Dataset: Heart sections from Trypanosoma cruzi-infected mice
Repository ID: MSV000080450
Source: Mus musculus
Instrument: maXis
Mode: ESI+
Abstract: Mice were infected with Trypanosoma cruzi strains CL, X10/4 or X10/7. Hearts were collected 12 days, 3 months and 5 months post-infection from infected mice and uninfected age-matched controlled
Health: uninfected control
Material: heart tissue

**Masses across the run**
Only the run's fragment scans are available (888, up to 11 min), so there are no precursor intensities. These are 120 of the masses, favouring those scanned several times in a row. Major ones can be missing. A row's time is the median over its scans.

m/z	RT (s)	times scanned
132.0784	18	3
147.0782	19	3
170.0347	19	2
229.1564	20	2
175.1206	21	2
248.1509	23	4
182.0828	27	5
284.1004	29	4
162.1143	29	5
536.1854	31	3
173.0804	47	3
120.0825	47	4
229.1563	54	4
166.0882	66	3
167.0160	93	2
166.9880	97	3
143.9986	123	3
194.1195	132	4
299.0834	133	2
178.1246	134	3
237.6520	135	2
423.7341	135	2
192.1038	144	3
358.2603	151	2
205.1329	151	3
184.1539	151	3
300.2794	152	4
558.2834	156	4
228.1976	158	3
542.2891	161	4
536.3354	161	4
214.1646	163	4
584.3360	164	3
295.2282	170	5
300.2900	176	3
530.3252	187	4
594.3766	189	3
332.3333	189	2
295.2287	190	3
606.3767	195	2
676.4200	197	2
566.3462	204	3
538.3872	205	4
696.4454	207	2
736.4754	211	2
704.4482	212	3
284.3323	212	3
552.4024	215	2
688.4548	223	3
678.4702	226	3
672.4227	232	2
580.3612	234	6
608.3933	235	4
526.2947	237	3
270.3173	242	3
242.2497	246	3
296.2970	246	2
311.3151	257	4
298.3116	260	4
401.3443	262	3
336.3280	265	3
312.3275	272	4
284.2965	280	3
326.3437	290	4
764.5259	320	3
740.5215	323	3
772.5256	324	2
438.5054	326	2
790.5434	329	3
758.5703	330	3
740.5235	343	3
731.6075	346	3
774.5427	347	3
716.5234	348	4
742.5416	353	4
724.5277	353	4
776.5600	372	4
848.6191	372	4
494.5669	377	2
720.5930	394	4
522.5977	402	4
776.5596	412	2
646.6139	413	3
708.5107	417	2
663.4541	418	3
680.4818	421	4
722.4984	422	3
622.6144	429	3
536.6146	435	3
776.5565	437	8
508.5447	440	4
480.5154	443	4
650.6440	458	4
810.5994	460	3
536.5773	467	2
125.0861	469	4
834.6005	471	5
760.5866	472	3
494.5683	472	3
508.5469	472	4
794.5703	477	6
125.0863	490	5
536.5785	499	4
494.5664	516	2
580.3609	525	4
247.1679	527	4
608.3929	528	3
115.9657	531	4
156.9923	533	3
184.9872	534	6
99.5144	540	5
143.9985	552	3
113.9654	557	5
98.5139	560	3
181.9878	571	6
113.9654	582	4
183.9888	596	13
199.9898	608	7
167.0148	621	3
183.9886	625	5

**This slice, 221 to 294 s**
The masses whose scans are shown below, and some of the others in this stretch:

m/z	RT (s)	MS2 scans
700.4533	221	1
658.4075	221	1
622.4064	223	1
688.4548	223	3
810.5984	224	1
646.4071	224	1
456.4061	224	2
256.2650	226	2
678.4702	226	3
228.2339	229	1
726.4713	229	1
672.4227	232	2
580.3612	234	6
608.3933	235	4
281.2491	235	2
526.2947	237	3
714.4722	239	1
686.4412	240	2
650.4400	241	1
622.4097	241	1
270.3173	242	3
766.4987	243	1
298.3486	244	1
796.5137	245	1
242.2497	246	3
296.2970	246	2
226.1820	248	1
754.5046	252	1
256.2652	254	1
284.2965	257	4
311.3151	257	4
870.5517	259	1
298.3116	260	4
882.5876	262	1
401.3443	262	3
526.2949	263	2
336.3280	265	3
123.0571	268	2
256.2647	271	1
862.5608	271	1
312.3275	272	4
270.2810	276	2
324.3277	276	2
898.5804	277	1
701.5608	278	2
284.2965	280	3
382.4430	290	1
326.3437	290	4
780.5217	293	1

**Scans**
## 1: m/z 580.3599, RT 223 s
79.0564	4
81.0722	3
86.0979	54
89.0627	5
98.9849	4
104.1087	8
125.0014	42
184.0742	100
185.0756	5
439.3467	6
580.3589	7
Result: Composition C28H55NO9P+; not identified further. Confidence 0.99. Class: Glycerophospholipids.

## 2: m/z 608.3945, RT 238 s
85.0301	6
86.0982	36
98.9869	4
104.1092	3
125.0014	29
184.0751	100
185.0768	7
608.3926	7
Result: A weak lead: PC 22:1;O, C30H58NO9P, [M+H]+. Confidence 0.64.

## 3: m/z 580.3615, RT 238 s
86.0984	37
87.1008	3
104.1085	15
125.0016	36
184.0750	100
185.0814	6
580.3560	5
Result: Ion C28H55NO9P+, likely [M+H]+ of C28H54NO9P; structure open. Confidence 0.81. Class: Glycerophospholipids. This scan alone may not settle the call.

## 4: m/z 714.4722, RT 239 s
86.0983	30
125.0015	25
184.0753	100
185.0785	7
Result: Composition C38H69NO9P+; not identified further. Confidence 0.90. Class: Glycerophospholipids.

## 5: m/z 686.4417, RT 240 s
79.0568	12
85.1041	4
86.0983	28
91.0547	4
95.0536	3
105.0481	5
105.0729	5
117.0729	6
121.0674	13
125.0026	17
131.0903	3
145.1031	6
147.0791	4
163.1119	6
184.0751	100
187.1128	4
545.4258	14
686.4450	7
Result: Losses from the precursor: C2H8NO4P to 545.4258. Best ion formula, uncertain: C36H65NO9P+. Confidence 0.79. Class: Glycerophospholipids. This scan alone may not settle the call.

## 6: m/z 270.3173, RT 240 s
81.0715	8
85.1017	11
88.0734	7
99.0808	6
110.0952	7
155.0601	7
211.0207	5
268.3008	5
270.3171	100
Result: Best ion formula, uncertain: C18H40N+.

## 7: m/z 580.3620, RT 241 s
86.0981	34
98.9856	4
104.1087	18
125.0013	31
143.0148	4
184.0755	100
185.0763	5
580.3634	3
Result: Ion C28H55NO9P+, likely [M+H]+ of C28H54NO9P; structure open. Confidence 0.79. Class: Glycerophospholipids. This scan alone may not settle the call.

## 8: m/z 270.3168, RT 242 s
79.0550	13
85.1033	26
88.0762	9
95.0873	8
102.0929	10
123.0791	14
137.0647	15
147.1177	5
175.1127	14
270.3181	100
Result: Best ion formula, uncertain: C18H40N+. This scan alone may not settle the call.

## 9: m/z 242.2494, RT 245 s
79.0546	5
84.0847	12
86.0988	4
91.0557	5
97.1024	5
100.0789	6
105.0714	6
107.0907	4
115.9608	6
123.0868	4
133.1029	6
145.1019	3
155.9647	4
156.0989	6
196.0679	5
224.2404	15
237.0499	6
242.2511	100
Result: Losses from the precursor: H2O to 224.2404. Fragments with one fitting formula: 97.1024 C7H13+. Formula: undetermined. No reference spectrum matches.

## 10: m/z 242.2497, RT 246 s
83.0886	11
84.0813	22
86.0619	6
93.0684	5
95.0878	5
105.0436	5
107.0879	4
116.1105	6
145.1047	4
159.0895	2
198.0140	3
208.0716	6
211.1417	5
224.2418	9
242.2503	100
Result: Best ion formula, uncertain: C15H32NO+. This scan alone may not settle the call.

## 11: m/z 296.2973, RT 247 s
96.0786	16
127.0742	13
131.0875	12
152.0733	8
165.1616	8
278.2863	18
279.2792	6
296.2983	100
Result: Losses from the precursor: H2O to 278.2863. Best ion formula, uncertain: C19H38NO+. This scan alone may not settle the call.

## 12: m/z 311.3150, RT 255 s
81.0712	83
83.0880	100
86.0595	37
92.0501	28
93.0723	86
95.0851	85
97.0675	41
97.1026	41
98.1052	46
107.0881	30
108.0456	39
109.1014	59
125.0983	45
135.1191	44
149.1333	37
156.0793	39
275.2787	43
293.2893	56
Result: Fragments with one fitting formula: 109.1014 C8H13+, 97.1026 C7H13+, 92.0501 C6H6N+, 86.0595 C4H8NO+, 81.0712 C6H9+. Formula: undetermined. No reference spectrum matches.

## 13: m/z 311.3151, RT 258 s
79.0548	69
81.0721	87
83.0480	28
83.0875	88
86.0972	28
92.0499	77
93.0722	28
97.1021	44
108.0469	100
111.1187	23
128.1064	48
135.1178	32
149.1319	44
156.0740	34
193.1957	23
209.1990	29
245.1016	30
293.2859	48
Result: Fragments with one fitting formula: 97.1021 C7H13+, 92.0499 C6H6N+, 86.0972 C5H12N+, 79.0548 C6H7+. Possible markers: 86.0972 (leucine or isoleucine immonium). Formula: undetermined. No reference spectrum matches.

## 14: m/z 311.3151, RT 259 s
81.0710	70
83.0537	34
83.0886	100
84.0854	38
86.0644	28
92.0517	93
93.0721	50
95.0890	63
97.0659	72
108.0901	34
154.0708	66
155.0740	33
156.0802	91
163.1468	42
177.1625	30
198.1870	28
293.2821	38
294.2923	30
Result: Fragments with one fitting formula: 81.0710 C6H9+. Formula: undetermined. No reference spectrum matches.

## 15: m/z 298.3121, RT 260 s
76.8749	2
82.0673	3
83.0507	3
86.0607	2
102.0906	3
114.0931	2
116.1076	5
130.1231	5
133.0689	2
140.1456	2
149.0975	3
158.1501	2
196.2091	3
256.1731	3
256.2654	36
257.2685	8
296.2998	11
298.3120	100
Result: Losses from the precursor: C3H6 to 256.2654. Ion C19H40NO+, likely [M+H]+ of C19H39NO; structure open. Confidence 0.89.
Chance of each structure for C19H39NO [M+H]+: 34% Hexadecanoic acid propylamide, CCCCCCCCCCCCCCCC(=O)NCCC | 6% Palmitoylisopropylamide, CCCCCCCCCCCCCCCC(=O)NC(C)C | 60% not listed

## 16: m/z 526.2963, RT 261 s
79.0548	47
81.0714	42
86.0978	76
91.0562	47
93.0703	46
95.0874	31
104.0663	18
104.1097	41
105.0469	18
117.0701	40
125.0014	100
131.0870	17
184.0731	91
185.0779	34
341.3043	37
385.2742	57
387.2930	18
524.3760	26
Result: Losses from the precursor: C2H8NO4P to 385.2742. Best ion formula, uncertain: C27H45NO7P+. Confidence 0.52.

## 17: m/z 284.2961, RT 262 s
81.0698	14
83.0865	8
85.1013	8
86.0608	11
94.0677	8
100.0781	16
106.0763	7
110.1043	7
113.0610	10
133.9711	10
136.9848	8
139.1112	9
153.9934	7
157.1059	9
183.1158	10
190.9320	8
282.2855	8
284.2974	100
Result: Best ion formula, uncertain: C18H38NO+. This scan alone may not settle the call.

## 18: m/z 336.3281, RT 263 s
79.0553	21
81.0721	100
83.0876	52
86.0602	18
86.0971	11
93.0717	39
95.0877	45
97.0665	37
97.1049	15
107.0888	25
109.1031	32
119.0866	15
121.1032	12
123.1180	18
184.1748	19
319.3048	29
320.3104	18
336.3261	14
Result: Composition C22H42NO+; not identified further. This scan alone may not settle the call. Some main peaks are unassigned, so the spectrum may be mixed.

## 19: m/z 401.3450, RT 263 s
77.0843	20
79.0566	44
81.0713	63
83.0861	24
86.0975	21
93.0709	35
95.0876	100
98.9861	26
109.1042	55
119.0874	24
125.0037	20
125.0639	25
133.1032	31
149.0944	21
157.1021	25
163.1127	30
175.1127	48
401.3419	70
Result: Fragments with one fitting formula: 93.0709 C7H9+, 86.0975 C5H12N+, 83.0861 C6H11+, 81.0713 C6H9+. Formula: undetermined. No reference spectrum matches.

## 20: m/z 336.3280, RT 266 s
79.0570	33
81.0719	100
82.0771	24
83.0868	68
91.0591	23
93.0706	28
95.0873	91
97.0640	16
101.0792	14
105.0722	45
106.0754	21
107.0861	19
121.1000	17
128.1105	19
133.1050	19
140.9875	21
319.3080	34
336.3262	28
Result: Best ion formula, uncertain: C22H42NO+. Some main peaks are unassigned, so the spectrum may be mixed.

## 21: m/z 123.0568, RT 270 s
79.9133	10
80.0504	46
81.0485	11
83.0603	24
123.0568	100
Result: Losses from the precursor: HNCO to 80.0504. [M+H]+ of C6H6N2O, probably Nicotinamide, NC(=O)c1cccnc1. Confidence 0.75. Class: Pyridines and derivatives. This scan alone may not settle the call.
Chance of each structure for C6H6N2O [M+H]+: 75% Nicotinamide, NC(=O)c1cccnc1 | 5% Isonicotinamide, NC(=O)c1ccncc1 | 20% not listed

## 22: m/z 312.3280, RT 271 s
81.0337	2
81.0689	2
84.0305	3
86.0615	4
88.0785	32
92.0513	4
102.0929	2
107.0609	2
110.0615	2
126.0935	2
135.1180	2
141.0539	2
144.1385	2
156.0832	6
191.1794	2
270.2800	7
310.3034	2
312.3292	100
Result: Losses from the precursor: C3H6 to 270.2800. Best ion formula, uncertain: C20H42NO+. This scan alone may not settle the call.

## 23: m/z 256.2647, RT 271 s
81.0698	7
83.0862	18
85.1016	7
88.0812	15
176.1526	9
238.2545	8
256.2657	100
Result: Losses from the precursor: H2O to 238.2545. Ion C16H34NO+, likely [M+H]+ of C16H33NO; structure open. Confidence 0.79.

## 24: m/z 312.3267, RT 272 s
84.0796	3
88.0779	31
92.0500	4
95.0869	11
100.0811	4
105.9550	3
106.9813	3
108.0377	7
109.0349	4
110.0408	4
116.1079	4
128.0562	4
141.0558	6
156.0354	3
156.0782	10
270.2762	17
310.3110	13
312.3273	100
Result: Best ion formula, uncertain: C20H42NO+. This scan alone may not settle the call.

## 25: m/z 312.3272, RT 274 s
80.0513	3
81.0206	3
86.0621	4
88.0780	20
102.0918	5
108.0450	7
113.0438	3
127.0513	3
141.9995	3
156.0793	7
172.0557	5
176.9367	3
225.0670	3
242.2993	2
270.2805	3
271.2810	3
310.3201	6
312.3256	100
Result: Losses from the precursor: C3H6 to 270.2805. Best ion formula, uncertain: C20H42NO+. This scan alone may not settle the call.

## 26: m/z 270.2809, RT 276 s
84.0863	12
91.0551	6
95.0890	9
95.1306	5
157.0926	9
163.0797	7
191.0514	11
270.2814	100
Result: Composition C17H36NO+; not identified further. This scan alone may not settle the call.

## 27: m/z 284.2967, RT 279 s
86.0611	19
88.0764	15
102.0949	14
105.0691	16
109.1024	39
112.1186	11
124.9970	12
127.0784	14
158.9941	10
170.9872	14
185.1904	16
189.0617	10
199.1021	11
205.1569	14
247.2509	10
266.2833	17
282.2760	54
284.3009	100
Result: Fragments with one fitting formula: 88.0764 C4H10NO+, 86.0611 C4H8NO+. Formula: undetermined. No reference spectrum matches.

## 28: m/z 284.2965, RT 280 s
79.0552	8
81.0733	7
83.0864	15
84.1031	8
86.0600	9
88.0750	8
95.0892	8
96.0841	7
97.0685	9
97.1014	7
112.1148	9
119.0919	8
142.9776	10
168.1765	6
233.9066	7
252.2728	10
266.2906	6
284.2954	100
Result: Ion C18H38NO+, likely [M+H]+ of C18H37NO; structure open.

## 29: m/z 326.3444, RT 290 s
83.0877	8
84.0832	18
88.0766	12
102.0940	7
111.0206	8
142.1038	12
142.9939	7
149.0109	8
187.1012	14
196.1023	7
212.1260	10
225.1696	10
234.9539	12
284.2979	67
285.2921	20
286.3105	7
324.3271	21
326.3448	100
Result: Losses from the precursor: C3H6 to 284.2979. Best ion formula, uncertain: C21H44NO+.

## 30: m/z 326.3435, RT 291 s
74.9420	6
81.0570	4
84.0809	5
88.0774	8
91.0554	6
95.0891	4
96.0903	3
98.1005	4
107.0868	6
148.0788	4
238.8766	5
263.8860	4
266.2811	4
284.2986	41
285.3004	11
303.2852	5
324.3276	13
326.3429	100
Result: Losses from the precursor: C3H6 to 284.2986. Best ion formula, uncertain: C21H44NO+.

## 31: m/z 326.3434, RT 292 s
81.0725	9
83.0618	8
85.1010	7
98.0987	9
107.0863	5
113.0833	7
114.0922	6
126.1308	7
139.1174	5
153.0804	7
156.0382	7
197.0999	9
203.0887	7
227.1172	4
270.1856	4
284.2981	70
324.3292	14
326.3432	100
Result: Losses from the precursor: C3H6 to 284.2981. Composition C21H44NO+; not identified further. This scan alone may not settle the call.

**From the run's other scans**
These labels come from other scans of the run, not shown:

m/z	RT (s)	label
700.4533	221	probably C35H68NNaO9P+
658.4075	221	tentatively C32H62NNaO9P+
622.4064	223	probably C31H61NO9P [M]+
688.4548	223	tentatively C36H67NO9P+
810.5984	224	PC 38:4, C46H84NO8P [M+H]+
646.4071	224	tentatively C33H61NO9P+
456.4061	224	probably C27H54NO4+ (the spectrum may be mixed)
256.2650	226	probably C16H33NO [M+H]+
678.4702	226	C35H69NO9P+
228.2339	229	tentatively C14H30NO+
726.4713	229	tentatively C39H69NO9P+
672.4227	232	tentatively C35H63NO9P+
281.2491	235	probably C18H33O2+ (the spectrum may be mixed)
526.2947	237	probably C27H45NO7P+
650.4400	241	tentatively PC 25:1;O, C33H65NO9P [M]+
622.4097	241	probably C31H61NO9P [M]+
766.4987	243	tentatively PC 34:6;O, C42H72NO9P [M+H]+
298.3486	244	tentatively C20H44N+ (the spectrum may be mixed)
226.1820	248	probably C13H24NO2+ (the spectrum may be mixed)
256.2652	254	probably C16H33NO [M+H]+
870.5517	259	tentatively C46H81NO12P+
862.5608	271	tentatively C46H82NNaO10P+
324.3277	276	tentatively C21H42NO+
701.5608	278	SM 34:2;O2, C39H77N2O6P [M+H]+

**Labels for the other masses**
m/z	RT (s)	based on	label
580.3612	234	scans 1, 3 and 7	probably C28H54NO9P [M+H]+
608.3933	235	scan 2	tentatively PC 22:1;O, C30H58NO9P [M+H]+
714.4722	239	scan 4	C38H69NO9P+
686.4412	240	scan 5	tentatively C36H65NO9P+
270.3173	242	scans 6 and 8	tentatively C18H40N+
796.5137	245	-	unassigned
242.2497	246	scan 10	tentatively C15H32NO+
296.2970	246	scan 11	tentatively C19H38NO+
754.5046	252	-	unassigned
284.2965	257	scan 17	tentatively C18H38NO+
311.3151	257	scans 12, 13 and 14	unassigned
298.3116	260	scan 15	probably C19H39NO [M+H]+
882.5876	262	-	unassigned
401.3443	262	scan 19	unassigned
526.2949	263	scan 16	tentatively C27H45NO7P+
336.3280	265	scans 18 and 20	probably C22H42NO+ (the spectrum may be mixed)
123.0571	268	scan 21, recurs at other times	likely Nicotinamide, C6H6N2O [M+H]+ (perhaps background, or a peak's tail)
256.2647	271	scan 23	probably C16H33NO [M+H]+
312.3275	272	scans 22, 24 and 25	tentatively C20H42NO+
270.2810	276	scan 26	probably C17H36NO+
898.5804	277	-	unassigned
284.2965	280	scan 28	probably C18H37NO [M+H]+
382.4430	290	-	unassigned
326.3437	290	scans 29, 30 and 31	tentatively C21H44NO+
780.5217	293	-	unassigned